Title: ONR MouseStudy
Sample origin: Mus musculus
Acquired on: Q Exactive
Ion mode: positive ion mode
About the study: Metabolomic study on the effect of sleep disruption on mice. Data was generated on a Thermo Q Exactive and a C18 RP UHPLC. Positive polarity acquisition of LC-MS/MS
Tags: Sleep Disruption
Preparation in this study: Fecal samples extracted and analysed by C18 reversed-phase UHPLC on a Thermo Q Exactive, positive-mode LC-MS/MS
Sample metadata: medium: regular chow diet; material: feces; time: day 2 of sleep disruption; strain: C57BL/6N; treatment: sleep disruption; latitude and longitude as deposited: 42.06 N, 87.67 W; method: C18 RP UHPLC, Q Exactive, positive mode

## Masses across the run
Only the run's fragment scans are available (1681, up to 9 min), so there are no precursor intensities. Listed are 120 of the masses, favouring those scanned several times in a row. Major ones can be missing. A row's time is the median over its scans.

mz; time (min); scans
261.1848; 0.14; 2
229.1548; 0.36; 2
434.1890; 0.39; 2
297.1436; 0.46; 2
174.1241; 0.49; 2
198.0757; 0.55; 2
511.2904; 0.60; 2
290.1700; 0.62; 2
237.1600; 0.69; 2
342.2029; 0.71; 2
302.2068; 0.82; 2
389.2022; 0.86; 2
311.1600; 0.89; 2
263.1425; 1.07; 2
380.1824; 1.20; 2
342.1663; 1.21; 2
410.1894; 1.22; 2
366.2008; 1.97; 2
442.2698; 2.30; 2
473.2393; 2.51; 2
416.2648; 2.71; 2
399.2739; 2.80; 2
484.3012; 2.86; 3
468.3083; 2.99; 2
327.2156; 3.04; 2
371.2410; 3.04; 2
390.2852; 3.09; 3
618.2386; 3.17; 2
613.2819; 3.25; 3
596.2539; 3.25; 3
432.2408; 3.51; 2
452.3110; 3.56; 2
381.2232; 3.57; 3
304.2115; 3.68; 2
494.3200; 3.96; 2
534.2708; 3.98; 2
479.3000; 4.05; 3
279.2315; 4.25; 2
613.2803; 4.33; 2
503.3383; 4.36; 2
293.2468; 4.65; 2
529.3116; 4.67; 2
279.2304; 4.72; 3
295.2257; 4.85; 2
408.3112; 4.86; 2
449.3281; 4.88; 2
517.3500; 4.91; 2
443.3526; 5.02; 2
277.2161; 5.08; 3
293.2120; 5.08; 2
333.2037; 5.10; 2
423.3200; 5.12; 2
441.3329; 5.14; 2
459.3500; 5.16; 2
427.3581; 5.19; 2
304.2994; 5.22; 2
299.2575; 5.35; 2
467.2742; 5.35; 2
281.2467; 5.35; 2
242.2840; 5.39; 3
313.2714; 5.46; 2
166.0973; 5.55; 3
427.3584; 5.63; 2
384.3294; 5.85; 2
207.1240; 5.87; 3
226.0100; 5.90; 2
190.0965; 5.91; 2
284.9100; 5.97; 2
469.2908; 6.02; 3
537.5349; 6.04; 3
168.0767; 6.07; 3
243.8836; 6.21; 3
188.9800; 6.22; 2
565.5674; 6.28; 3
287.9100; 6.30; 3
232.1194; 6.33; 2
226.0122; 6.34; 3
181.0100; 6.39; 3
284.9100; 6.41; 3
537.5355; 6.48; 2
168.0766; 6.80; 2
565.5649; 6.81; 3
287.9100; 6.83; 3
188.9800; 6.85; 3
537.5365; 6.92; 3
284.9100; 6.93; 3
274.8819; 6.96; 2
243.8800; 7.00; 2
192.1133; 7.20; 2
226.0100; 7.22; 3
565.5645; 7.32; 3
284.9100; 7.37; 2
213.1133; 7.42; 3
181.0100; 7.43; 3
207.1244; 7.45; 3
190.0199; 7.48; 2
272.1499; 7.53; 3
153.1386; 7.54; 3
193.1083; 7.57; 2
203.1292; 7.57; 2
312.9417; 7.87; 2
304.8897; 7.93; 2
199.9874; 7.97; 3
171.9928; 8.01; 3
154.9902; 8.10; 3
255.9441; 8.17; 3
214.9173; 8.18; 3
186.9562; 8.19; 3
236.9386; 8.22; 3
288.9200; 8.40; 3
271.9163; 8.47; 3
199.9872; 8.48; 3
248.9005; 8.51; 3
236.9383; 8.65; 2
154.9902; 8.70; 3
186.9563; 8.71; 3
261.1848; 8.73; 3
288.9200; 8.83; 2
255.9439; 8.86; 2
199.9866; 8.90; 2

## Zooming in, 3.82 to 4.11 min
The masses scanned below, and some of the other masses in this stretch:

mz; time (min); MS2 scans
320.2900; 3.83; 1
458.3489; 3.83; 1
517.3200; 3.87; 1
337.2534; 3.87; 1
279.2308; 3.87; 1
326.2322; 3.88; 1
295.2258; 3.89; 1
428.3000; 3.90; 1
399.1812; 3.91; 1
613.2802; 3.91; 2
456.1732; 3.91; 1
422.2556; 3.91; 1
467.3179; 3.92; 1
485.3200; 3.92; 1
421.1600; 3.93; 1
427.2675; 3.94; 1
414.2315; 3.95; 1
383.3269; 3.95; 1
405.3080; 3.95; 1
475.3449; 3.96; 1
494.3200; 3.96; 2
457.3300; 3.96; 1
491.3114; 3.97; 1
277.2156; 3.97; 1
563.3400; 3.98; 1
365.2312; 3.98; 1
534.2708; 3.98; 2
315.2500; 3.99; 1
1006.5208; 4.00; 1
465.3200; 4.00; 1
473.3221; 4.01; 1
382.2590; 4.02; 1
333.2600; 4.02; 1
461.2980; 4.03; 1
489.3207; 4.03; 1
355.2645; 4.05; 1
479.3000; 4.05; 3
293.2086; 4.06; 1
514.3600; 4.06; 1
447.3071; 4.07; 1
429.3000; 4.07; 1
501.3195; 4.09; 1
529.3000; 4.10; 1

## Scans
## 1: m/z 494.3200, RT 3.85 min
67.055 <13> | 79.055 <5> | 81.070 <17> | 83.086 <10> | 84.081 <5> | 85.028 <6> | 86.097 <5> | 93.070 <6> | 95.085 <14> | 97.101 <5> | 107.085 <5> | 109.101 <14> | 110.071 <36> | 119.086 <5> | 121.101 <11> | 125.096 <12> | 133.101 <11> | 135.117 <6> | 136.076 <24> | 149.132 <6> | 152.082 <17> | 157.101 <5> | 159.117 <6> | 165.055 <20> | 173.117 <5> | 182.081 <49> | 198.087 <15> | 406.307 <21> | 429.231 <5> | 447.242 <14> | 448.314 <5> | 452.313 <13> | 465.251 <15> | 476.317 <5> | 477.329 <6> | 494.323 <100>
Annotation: Tentative formulas, best first: C26H44N3O6+ 0.17. Losses from the precursor: CH2O2 to 448.314. By mass alone: 159.117 C12H15+, 157.101 C12H13+, 149.132 C11H17+, 135.117 C10H15+, 133.101 C10H13+, 121.101 C9H13+, 119.086 C9H11+, 109.101 C8H13+, 107.085 C8H11+, 97.101 C7H13+, 95.085 C7H11+, 93.070 C7H9+, 86.097 C5H12N+, 85.028 C4H5O2+, 84.081 C5H10N+, 83.086 C6H11+, 81.070 C6H9+, 79.055 C6H7+, 67.055 C5H7+.

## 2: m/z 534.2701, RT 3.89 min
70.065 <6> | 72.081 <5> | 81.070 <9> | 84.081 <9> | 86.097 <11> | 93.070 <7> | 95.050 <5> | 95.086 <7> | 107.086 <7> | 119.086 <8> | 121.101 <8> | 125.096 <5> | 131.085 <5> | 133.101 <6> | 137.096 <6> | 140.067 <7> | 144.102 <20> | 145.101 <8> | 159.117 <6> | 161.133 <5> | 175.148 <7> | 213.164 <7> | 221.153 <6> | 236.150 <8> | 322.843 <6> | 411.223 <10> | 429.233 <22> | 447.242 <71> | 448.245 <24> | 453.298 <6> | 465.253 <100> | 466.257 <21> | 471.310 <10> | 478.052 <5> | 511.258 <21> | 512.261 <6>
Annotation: Tentative formulas, best first: C28H40NO9+ 0.22. By mass alone: 161.133 C12H17+, 159.117 C12H15+, 145.101 C11H13+, 133.101 C10H13+, 131.085 C10H11+, 121.101 C9H13+, 119.086 C9H11+, 107.086 C8H11+, 95.086 C7H11+, 95.050 C6H7O+, 93.070 C7H9+, 86.097 C5H12N+, 84.081 C5H10N+, 81.070 C6H9+, 72.081 C4H10N+, 70.065 C4H8N+.

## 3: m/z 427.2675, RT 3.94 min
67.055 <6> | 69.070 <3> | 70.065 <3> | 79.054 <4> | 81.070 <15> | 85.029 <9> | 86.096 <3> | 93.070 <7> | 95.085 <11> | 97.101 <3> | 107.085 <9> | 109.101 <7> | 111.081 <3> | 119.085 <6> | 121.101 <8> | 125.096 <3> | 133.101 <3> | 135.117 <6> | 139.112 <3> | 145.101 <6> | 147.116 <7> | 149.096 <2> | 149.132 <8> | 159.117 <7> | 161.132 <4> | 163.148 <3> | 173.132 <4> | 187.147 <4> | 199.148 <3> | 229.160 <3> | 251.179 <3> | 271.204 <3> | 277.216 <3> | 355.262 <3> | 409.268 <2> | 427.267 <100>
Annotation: By mass alone: 173.132 C13H17+, 163.148 C12H19+, 161.132 C12H17+, 159.117 C12H15+, 149.132 C11H17+, 147.116 C11H15+, 145.101 C11H13+, 135.117 C10H15+, 133.101 C10H13+, 121.101 C9H13+, 119.085 C9H11+, 109.101 C8H13+, 107.085 C8H11+, 97.101 C7H13+, 95.085 C7H11+, 93.070 C7H9+, 86.096 C5H12N+, 85.029 C4H5O2+, 81.070 C6H9+, 79.054 C6H7+, 70.065 C4H8N+, 69.070 C5H9+, 67.055 C5H7+. Commonly read as 86.096 (leucine or isoleucine immonium), 70.065 (proline immonium), though other structures fit.

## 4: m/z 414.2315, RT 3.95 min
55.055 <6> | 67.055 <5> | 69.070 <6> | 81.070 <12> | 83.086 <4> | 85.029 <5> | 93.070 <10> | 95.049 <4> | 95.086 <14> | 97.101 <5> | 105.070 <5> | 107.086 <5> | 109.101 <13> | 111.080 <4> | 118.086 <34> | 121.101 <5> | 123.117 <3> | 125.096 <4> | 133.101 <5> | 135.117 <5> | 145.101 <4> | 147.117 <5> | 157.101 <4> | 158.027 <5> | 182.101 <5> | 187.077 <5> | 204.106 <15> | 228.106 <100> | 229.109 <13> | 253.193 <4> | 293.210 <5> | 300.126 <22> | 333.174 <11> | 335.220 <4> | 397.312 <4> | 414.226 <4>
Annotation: Tentative formulas, best first: C21H36NO5S+ 0.49. By mass alone: 147.117 C11H15+, 133.101 C10H13+, 121.101 C9H13+, 118.086 C5H12NO2+, 109.101 C8H13+, 97.101 C7H13+, 95.086 C7H11+, 93.070 C7H9+, 81.070 C6H9+, 69.070 C5H9+, 67.055 C5H7+, 55.055 C4H7+.

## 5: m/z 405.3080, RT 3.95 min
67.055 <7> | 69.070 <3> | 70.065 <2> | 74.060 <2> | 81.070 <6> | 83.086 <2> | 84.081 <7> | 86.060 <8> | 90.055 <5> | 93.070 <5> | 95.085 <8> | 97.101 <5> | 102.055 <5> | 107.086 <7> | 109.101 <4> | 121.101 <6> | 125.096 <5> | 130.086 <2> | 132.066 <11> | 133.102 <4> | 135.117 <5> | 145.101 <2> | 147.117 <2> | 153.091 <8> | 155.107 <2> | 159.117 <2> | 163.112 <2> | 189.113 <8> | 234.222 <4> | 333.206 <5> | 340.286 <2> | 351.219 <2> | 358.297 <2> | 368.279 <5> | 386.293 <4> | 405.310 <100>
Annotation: Likely formula C22H42N2O3 ([M+Na]+, ion C22H42N2NaO3+). Another ion of the same compound would help confirm this. Confidence 0.91.
Annotated peaks: 67.055 C5H7+ | 69.070 C5H9+ | 70.065 C4H8N+ | 74.060 C3H8NO+ | 81.070 C6H9+ | 83.086 C6H11+ | 84.081 C5H10N+ | 86.060 C4H8NO+ | 90.055 C3H8NO2+ | 93.070 C7H9+ | 95.085 C7H11+ | 97.101 C7H13+ | 102.055 C4H8NO2+ | 107.086 C8H11+ | 109.101 C8H13+ | 121.101 C9H13+ | 125.096 C8H13O+ | 130.086 C6H12NO2+ | 132.066 C5H10NO3+ | 133.102 C10H13+ | 135.117 C10H15+ | 145.101 C11H13+ | 147.117 C11H15+ | 153.091 C9H13O2+ | 155.107 C9H15O2+ | 159.117 C12H15+ | 163.112 C11H15O+ | 234.222 C16H28N+ loss of C6H14NNaO3 | 340.286 C20H38NO3+ loss of C2H4NNa | 405.310 precursor

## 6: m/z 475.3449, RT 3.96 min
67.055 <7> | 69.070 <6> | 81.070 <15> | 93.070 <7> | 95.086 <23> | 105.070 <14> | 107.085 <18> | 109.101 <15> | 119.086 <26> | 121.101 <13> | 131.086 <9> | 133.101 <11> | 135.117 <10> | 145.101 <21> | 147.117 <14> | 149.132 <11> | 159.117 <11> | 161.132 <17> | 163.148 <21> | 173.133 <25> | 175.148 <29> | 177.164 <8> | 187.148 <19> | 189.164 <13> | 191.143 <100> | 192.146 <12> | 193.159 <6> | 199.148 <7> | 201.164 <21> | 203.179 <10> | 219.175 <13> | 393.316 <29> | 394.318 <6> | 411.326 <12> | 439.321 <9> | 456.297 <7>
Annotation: Likely formula C29H46O5 ([M+H]+, ion C29H47O5+). Confidence 0.89. Class: Prenol lipids.
Annotated peaks: 67.055 C5H7+ | 69.070 C5H9+ | 81.070 C6H9+ | 93.070 C7H9+ | 95.086 C7H11+ | 105.070 C8H9+ | 107.085 C8H11+ | 109.101 C8H13+ | 119.086 C9H11+ | 121.101 C9H13+ | 131.086 C10H11+ | 133.101 C10H13+ | 135.117 C10H15+ | 145.101 C11H13+ | 147.117 C11H15+ | 149.132 C11H17+ | 159.117 C12H15+ | 161.132 C12H17+ | 163.148 C12H19+ | 173.133 C13H17+ | 175.148 C13H19+ | 177.164 C13H21+ | 187.148 C14H19+ | 189.164 C14H21+ | 191.143 C13H19O+ | 193.159 C13H21O+ | 199.148 C15H19+ | 201.164 C15H21+ | 203.179 C15H23+ | 219.175 C15H23O+ | 393.316 C28H41O+ | 411.326 C28H43O2+ loss of CH2O2 + H2O | 439.321 C29H43O3+ loss of 2 H2O

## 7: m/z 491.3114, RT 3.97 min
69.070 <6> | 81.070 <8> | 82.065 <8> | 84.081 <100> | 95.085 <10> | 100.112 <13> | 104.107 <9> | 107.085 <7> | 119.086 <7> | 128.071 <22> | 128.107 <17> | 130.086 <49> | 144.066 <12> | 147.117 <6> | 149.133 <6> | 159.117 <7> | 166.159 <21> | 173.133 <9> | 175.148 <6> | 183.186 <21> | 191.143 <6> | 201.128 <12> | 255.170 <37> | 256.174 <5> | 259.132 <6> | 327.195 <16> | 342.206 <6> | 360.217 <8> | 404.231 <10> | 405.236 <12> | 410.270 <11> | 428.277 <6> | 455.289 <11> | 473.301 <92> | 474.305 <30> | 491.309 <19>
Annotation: Best ion formula, uncertain: C27H43N2O6+. Confidence 0.77.
Annotated peaks: 69.070 C5H9+ | 81.070 C6H9+ | 82.065 C5H8N+ | 84.081 C5H10N+ | 95.085 C7H11+ | 100.112 C6H14N+ | 104.107 C5H14NO+ | 107.085 C8H11+ | 119.086 C9H11+ | 128.071 C6H10NO2+ | 128.107 C7H14NO+ | 130.086 C6H12NO2+ | 144.066 C6H10NO3+ | 147.117 C11H15+ | 149.133 C11H17+ | 159.117 C12H15+ | 166.159 C11H20N+ | 173.133 C13H17+ | 175.148 C13H19+ | 183.186 C11H23N2+ | 191.143 C13H19O+ | 201.128 C14H17O+ | 255.170 C13H23N2O3+ | 259.132 C16H19O3+ | 327.195 C21H27O3+ loss of C6H16N2O3 | 342.206 C21H28NO3+ loss of C6H15NO3 | 360.217 C21H30NO4+ loss of C6H13NO2 | 405.236 C22H33N2O5+ loss of C5H10O | 410.270 C26H36NO3+ | 428.277 C26H38NO4+ loss of CH5NO2 | 455.289 C27H39N2O4+ loss of 2 H2O | 473.301 C27H41N2O5+ loss of H2O | 491.309 precursor

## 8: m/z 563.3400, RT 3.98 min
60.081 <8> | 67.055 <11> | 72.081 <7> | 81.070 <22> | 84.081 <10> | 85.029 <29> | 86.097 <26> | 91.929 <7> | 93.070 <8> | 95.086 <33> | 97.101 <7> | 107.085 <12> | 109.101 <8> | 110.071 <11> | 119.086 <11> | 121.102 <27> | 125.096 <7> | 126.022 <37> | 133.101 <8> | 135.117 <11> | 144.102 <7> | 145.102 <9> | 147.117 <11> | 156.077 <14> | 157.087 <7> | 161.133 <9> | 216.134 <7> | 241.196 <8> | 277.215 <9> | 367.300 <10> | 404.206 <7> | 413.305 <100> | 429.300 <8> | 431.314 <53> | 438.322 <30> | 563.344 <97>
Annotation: By mass alone: 161.133 C12H17+, 157.087 C8H13O3+, 147.117 C11H15+, 145.102 C11H13+, 135.117 C10H15+, 133.101 C10H13+, 121.102 C9H13+, 119.086 C9H11+, 109.101 C8H13+, 107.085 C8H11+, 97.101 C7H13+, 95.086 C7H11+, 93.070 C7H9+, 86.097 C5H12N+, 85.029 C4H5O2+, 84.081 C5H10N+, 81.070 C6H9+, 72.081 C4H10N+, 67.055 C5H7+, 60.081 C3H10N+. Commonly read as 86.097 (leucine or isoleucine immonium), 85.029 (the acylcarnitine marker), though other structures fit.

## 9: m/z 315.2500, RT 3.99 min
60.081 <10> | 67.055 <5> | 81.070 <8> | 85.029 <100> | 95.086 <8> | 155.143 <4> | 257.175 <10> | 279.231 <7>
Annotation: By mass alone: 95.086 C7H11+, 85.029 C4H5O2+, 81.070 C6H9+, 60.081 C3H10N+. Commonly read as 85.029 (the acylcarnitine marker), though other structures fit.

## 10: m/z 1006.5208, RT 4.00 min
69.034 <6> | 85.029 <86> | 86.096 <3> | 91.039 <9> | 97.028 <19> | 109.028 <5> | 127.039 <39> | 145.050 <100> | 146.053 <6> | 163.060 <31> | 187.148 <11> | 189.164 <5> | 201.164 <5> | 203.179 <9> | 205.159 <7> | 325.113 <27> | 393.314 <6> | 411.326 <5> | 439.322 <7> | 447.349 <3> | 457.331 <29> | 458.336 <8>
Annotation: [M+NH4]+ of C48H76O21; a weak lead is CC1(C)CCC2(C(=O)OC3OC(CO)C(O)C(O)C3O)CCC3(C)C(=CCC4C5(C)CC(O)C(OC6OC(COC7OC(CO)C(O)C(O)C7O)C(O)C(O)C6O)C(C)(C(=O)O)C5CCC43C)C2C1 or something close to it. Confidence 0.52.
Annotated peaks: 69.034 C4H5O+ | 85.029 C4H5O2+ | 91.039 C3H7O3+ | 97.028 C5H5O2+ | 109.028 C6H5O2+ | 127.039 C6H7O3+ | 145.050 C6H9O4+ | 163.060 C6H11O5+ | 187.148 C14H19+ | 189.164 C14H21+ | 201.164 C15H21+ | 203.179 C15H23+ | 205.159 C14H21O+ | 325.113 C12H21O10+ | 393.314 C28H41O+ | 411.326 C28H43O2+ | 439.322 C29H43O3+ | 457.331 C29H45O4+

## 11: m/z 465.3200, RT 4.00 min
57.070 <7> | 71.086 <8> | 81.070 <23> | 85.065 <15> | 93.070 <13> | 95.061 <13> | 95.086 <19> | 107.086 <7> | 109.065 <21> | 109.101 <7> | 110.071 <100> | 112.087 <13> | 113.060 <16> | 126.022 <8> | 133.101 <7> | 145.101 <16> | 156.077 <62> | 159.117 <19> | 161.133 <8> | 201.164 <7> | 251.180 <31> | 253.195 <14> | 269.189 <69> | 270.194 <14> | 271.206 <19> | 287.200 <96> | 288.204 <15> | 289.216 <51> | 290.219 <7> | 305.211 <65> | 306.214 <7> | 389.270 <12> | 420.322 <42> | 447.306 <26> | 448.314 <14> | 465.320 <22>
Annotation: Likely formula C27H44O6 ([M+H]+, ion C27H45O6+). Confidence 0.81.
Annotated peaks: 57.070 C4H9+ | 71.086 C5H11+ | 81.070 C6H9+ | 85.065 C5H9O+ | 93.070 C7H9+ | 95.086 C7H11+ | 107.086 C8H11+ | 109.065 C7H9O+ | 109.101 C8H13+ | 113.060 C6H9O2+ | 133.101 C10H13+ | 145.101 C11H13+ | 159.117 C12H15+ | 161.133 C12H17+ | 201.164 C15H21+ | 251.180 C19H23+ | 253.195 C19H25+ | 271.206 C19H27O+ loss of C8H18O5 | 287.200 C19H27O2+ loss of C8H18O4 | 289.216 C19H29O2+ loss of C8H16O4 | 305.211 C19H29O3+ loss of C8H16O3 | 389.270 C24H37O4+ loss of C3H8O2 | 420.322 C26H44O4+• | 465.320 precursor
Candidates for C27H44O6 [M+H]+, with the chance of each: atroviolacegenin, CC1C2C(CC3C4CC(O)C5CC(O)C(O)CC5(C)C4CCC32C)OC12CCC(CO)CO2 (0.10) | something else (0.90)

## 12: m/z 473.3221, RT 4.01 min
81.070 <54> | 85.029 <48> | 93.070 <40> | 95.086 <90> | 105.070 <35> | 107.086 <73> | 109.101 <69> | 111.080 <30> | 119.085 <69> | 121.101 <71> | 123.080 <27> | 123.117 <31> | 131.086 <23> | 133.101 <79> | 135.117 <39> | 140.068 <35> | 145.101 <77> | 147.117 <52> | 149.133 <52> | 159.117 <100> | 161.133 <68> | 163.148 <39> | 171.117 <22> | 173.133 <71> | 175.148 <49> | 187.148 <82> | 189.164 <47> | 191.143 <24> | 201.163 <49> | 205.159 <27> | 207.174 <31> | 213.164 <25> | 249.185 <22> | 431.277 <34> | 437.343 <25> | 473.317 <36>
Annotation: Best ion formula, uncertain: C29H45O5+. This scan alone may not settle the call. Confidence 0.73.
Annotated peaks: 81.070 C6H9+ | 85.029 C4H5O2+ | 93.070 C7H9+ | 95.086 C7H11+ | 105.070 C8H9+ | 107.086 C8H11+ | 109.101 C8H13+ | 111.080 C7H11O+ | 119.085 C9H11+ | 121.101 C9H13+ | 123.080 C8H11O+ | 123.117 C9H15+ | 131.086 C10H11+ | 133.101 C10H13+ | 135.117 C10H15+ | 145.101 C11H13+ | 147.117 C11H15+ | 149.133 C11H17+ | 159.117 C12H15+ | 161.133 C12H17+ | 163.148 C12H19+ | 171.117 C13H15+ | 173.133 C13H17+ | 175.148 C13H19+ | 187.148 C14H19+ | 189.164 C14H21+ | 191.143 C13H19O+ | 201.163 C15H21+ | 205.159 C14H21O+ | 207.174 C14H23O+ | 213.164 C16H21+ | 249.185 C16H25O2+ | 431.277 C26H39O5+ loss of C3H6

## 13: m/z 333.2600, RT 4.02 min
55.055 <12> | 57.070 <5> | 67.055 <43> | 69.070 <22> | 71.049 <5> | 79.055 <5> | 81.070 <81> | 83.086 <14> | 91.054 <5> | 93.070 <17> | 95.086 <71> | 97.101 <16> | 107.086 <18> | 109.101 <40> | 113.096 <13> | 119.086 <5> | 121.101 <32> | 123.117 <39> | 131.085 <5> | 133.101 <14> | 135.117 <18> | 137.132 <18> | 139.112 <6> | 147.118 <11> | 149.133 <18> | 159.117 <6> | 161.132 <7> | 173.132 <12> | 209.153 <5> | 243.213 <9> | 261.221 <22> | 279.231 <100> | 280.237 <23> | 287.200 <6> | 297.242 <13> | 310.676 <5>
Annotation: By mass alone: 173.132 C13H17+, 161.132 C12H17+, 159.117 C12H15+, 149.133 C11H17+, 147.118 C11H15+, 137.132 C10H17+, 135.117 C10H15+, 133.101 C10H13+, 131.085 C10H11+, 123.117 C9H15+, 121.101 C9H13+, 119.086 C9H11+, 109.101 C8H13+, 107.086 C8H11+, 97.101 C7H13+, 95.086 C7H11+, 93.070 C7H9+, 91.054 C7H7+, 83.086 C6H11+, 81.070 C6H9+, 79.055 C6H7+, 69.070 C5H9+, 67.055 C5H7+, 55.055 C4H7+.

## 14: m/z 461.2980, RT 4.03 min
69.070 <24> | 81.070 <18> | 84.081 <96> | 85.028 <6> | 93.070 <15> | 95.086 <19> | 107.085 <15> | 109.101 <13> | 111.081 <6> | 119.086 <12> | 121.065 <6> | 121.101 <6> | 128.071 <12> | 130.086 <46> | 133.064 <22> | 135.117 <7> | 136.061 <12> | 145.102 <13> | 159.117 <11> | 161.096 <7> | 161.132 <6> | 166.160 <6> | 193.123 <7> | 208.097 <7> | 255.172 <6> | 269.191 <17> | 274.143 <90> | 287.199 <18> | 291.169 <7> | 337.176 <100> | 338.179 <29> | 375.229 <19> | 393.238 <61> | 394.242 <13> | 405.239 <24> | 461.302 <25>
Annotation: Ion formula C26H41N2O5+; adduct and structure open. Confidence 0.98.
Annotated peaks: 69.070 C5H9+ | 81.070 C6H9+ | 84.081 C5H10N+ | 85.028 C4H5O2+ | 93.070 C7H9+ | 95.086 C7H11+ | 107.085 C8H11+ | 109.101 C8H13+ | 111.081 C7H11O+ | 119.086 C9H11+ | 121.065 C8H9O+ | 121.101 C9H13+ | 128.071 C6H10NO2+ | 130.086 C6H12NO2+ | 133.064 C9H9O+ | 135.117 C10H15+ | 136.061 C4H10NO4+ | 145.102 C11H13+ | 159.117 C12H15+ | 161.096 C11H13O+ | 161.132 C12H17+ | 166.160 C11H20N+ | 193.123 C12H17O2+ | 208.097 C11H14NO3+ | 255.172 C13H23N2O3+ | 269.191 C19H25O+ loss of C7H16N2O4 | 274.143 C16H20NO3+ loss of C10H21NO2 | 287.199 C19H27O2+ loss of C7H14N2O3 | 291.169 C16H23N2O3+ loss of C10H18O2 | 337.176 C17H25N2O5+ loss of C9H16 | 375.229 C21H31N2O4+ loss of C5H10O | 393.238 C21H33N2O5+ loss of C5H8 | 405.239 C22H33N2O5+ loss of C4H8 | 461.302 precursor

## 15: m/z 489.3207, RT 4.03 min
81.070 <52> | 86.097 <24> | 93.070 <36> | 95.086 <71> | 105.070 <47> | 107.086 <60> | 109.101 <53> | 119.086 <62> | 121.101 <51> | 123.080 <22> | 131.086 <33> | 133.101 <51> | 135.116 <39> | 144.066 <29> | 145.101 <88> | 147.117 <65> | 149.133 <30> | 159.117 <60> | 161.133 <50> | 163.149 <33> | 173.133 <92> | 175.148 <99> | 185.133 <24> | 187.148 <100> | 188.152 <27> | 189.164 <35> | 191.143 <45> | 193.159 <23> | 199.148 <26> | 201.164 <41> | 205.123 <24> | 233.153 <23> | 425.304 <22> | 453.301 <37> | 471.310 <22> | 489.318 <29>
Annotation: Losses from the precursor: H2O to 471.310, 2 H2O to 453.301, CH2O2 + H2O to 425.304. By mass alone: 173.133 C13H17+, 163.149 C12H19+, 161.133 C12H17+, 159.117 C12H15+, 149.133 C11H17+, 147.117 C11H15+, 145.101 C11H13+, 144.066 C6H10NO3+, 135.116 C10H15+, 133.101 C10H13+, 131.086 C10H11+, 121.101 C9H13+, 119.086 C9H11+, 109.101 C8H13+, 107.086 C8H11+, 105.070 C8H9+, 95.086 C7H11+, 93.070 C7H9+, 86.097 C5H12N+, 81.070 C6H9+. Commonly read as 86.097 (leucine or isoleucine immonium), though other structures fit.

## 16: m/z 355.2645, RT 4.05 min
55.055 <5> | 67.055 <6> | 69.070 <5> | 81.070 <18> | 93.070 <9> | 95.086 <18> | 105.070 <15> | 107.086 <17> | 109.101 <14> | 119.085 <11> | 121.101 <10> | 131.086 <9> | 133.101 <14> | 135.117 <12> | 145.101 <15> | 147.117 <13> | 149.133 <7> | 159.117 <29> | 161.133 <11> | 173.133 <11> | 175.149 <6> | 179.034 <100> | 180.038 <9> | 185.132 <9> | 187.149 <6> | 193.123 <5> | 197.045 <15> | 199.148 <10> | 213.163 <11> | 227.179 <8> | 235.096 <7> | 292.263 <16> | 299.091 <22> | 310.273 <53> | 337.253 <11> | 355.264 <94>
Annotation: Ion formula C24H35O2+; adduct and structure open. Confidence 0.94. Class: Steroids and steroid derivatives. Possibly formed in the source.
Annotated peaks: 55.055 C4H7+ | 67.055 C5H7+ | 69.070 C5H9+ | 81.070 C6H9+ | 93.070 C7H9+ | 95.086 C7H11+ | 105.070 C8H9+ | 107.086 C8H11+ | 109.101 C8H13+ | 119.085 C9H11+ | 121.101 C9H13+ | 131.086 C10H11+ | 133.101 C10H13+ | 135.117 C10H15+ | 145.101 C11H13+ | 147.117 C11H15+ | 149.133 C11H17+ | 159.117 C12H15+ loss of C12H20O2 | 161.133 C12H17+ loss of C12H18O2 | 173.133 C13H17+ loss of C11H18O2 | 175.149 C13H19+ loss of C11H16O2 | 185.132 C14H17+ loss of C10H18O2 | 187.149 C14H19+ loss of C10H16O2 | 193.123 C12H17O2+ loss of C12H18 | 199.148 C15H19+ loss of C9H16O2 | 213.163 C16H21+ loss of C8H14O2 | 227.179 C17H23+ loss of C7H12O2 | 337.253 C24H33O+ loss of H2O | 355.264 precursor

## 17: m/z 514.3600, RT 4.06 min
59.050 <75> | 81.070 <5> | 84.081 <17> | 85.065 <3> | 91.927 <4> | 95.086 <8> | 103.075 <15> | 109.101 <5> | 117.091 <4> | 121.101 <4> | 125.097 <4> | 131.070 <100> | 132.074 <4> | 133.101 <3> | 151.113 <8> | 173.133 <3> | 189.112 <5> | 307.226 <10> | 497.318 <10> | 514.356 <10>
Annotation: Likely formula C24H48O10 ([M+NH4]+, ion C24H52NO10+). Confidence 0.93.
Annotated peaks: 59.050 C3H7O+ | 81.070 C6H9+ | 95.086 C7H11+ | 103.075 C5H11O2+ | 109.101 C8H13+ | 117.091 C6H13O2+ | 131.070 C6H11O3+ | 151.113 C10H15O+ | 189.112 C9H17O4+ | 514.356 precursor
Candidates for C24H48O10 [M+NH4]+, with the chance of each: CC(O)COC(C)COC(C)COC(C)COC(C)COC(C)COC(C)COC(C)C(=O)O (in silico) (0.16) | CC(O)COC(C)COC(C)COC(C)C(=O)OC(C)COC(C)COC(C)COC(C)CO (0.08) | CC(O)COC(C)COC(C)COC(C)COC(C)COC(C)COC(C)COCCC(=O)O (0.04) | something else (0.72)

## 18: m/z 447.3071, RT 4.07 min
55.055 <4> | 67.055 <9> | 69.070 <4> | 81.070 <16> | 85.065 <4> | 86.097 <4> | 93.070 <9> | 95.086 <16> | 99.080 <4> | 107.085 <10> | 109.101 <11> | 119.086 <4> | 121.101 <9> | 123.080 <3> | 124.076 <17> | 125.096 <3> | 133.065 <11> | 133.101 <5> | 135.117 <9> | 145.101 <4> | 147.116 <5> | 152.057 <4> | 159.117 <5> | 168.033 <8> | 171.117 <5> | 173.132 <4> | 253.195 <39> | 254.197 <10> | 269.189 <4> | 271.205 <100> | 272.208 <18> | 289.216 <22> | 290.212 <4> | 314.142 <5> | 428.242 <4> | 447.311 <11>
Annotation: Comes out with scan 11, and together they fit one molecule, C27H44O6, as [M+H]+ there and [M+H-H2O]+ here. So this ion is probably C27H43O5+.
Annotated peaks: 67.055 C5H7+ | 69.070 C5H9+ | 81.070 C6H9+ | 93.070 C7H9+ | 95.086 C7H11+ | 107.085 C8H11+ | 109.101 C8H13+ | 119.086 C9H11+ | 121.101 C9H13+ | 133.065 C9H9O+ | 133.101 C10H13+ | 135.117 C10H15+ | 147.116 C11H15+ | 159.117 C12H15+ | 171.117 C13H15+ | 253.195 C19H25+ loss of C8H18O5 | 269.189 C19H25O+ loss of C8H18O4 | 271.205 C19H27O+ loss of C8H16O4 | 289.216 C19H29O2+ loss of C8H14O3 | 447.311 precursor

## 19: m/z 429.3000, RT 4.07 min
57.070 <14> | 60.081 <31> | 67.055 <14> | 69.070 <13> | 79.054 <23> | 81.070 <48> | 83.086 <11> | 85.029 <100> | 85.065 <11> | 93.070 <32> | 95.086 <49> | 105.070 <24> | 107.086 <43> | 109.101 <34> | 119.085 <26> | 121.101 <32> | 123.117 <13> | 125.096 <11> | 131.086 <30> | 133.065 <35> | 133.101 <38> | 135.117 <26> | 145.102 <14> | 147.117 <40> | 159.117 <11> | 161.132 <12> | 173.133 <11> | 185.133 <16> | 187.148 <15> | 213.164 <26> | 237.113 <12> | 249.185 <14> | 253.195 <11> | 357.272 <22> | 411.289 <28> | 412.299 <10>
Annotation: Ion formula C27H41O4+; adduct and structure open. Confidence 1.00.
Annotated peaks: 57.070 C4H9+ | 67.055 C5H7+ | 69.070 C5H9+ | 79.054 C6H7+ | 81.070 C6H9+ | 83.086 C6H11+ | 85.029 C4H5O2+ | 85.065 C5H9O+ | 93.070 C7H9+ | 95.086 C7H11+ | 105.070 C8H9+ | 107.086 C8H11+ | 109.101 C8H13+ | 119.085 C9H11+ | 121.101 C9H13+ | 123.117 C9H15+ | 125.096 C8H13O+ | 131.086 C10H11+ | 133.065 C9H9O+ | 133.101 C10H13+ | 135.117 C10H15+ | 145.102 C11H13+ | 147.117 C11H15+ | 159.117 C12H15+ | 161.132 C12H17+ | 173.133 C13H17+ | 185.133 C14H17+ | 187.148 C14H19+ | 213.164 C16H21+ | 237.113 C13H17O4+ loss of C14H24 | 249.185 C16H25O2+ loss of C11H16O2 | 253.195 C19H25+ loss of C8H16O4 | 411.289 C27H39O3+ loss of H2O | 412.299 C27H40O3+•
Candidates for C27H40O4 [M+H]+, with the chance of each: CC(=O)OC1CC2C3(C)CCCC(C)(C)C3CCC2(C)C2CC=C(C=O)C(C=O)C12C (0.41) | C=C1CC(O)C=CC2CC(=C)C(CCC(CC=CC)OC(=O)C(C)CC(C)C=C1C)O2 (0.04) | something else (0.55)

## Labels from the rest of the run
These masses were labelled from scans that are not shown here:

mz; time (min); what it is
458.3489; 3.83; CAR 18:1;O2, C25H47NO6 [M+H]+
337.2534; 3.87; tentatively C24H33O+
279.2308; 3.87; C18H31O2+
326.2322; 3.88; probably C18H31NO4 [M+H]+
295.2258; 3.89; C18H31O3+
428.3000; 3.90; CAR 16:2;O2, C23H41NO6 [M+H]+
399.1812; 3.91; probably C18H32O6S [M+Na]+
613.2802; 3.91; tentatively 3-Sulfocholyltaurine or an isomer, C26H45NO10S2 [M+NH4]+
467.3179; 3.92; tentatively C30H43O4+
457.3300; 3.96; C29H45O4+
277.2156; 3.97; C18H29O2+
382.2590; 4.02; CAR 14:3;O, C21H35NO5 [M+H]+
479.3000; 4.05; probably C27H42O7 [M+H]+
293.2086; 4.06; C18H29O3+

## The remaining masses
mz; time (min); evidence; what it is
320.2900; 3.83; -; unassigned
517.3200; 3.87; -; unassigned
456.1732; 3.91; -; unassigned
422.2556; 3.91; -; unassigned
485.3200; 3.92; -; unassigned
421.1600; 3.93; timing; probably [M+2Na-H]+ of the molecule that gives 399.1812 (C18H32O6S)
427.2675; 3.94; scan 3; unassigned
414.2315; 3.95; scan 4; unassigned
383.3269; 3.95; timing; probably [M+H]+ of the molecule that gives 405.3080 (C22H42N2O3)
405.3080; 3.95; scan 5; probably C22H42N2O3 [M+Na]+
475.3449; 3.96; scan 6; probably C29H46O5 [M+H]+
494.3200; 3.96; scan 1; unassigned
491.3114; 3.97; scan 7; tentatively C27H43N2O6+
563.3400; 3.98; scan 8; unassigned
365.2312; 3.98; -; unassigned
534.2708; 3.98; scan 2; unassigned
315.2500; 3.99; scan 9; unassigned
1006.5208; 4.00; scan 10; tentatively CC1(C)CCC2(C(=O)OC3OC(CO)C(O)C(O)C3O)CCC3(C)C(=CCC4C5(C)CC(O)C(OC6OC(COC7OC(CO)C(O)C(O)C7O)C(O)C(O)C6O)C(C)(C(=O)O)C5CCC43C)C2C1 or an isomer, C48H76O21 [M+NH4]+
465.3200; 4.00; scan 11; probably C27H44O6 [M+H]+
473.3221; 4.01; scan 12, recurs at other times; tentatively C29H45O5+ (perhaps background, or a peak's tail)
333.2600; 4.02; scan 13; unassigned
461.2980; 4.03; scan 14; C26H41N2O5+
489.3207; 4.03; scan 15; unassigned
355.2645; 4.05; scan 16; C24H35O2+
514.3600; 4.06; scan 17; probably C24H48O10 [M+NH4]+
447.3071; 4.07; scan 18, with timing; probably [M+H-H2O]+ of the molecule that gives 465.3200 (C27H44O6)
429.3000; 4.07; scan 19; C27H41O4+
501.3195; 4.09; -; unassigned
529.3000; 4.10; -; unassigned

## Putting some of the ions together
- At 3.91 min, 2 masses probably come from one molecule, C18H32O6S: 399.1812 [M+Na]+ and 421.1600 [M+2Na-H]+.
- At 3.95 min, 2 masses probably come from one molecule, C22H42N2O3: 405.3080 [M+Na]+ and 383.3269 [M+H]+.
- At 4.00 min, 2 masses probably come from one molecule, C27H44O6: 465.3200 [M+H]+ and 447.3071 [M+H-H2O]+.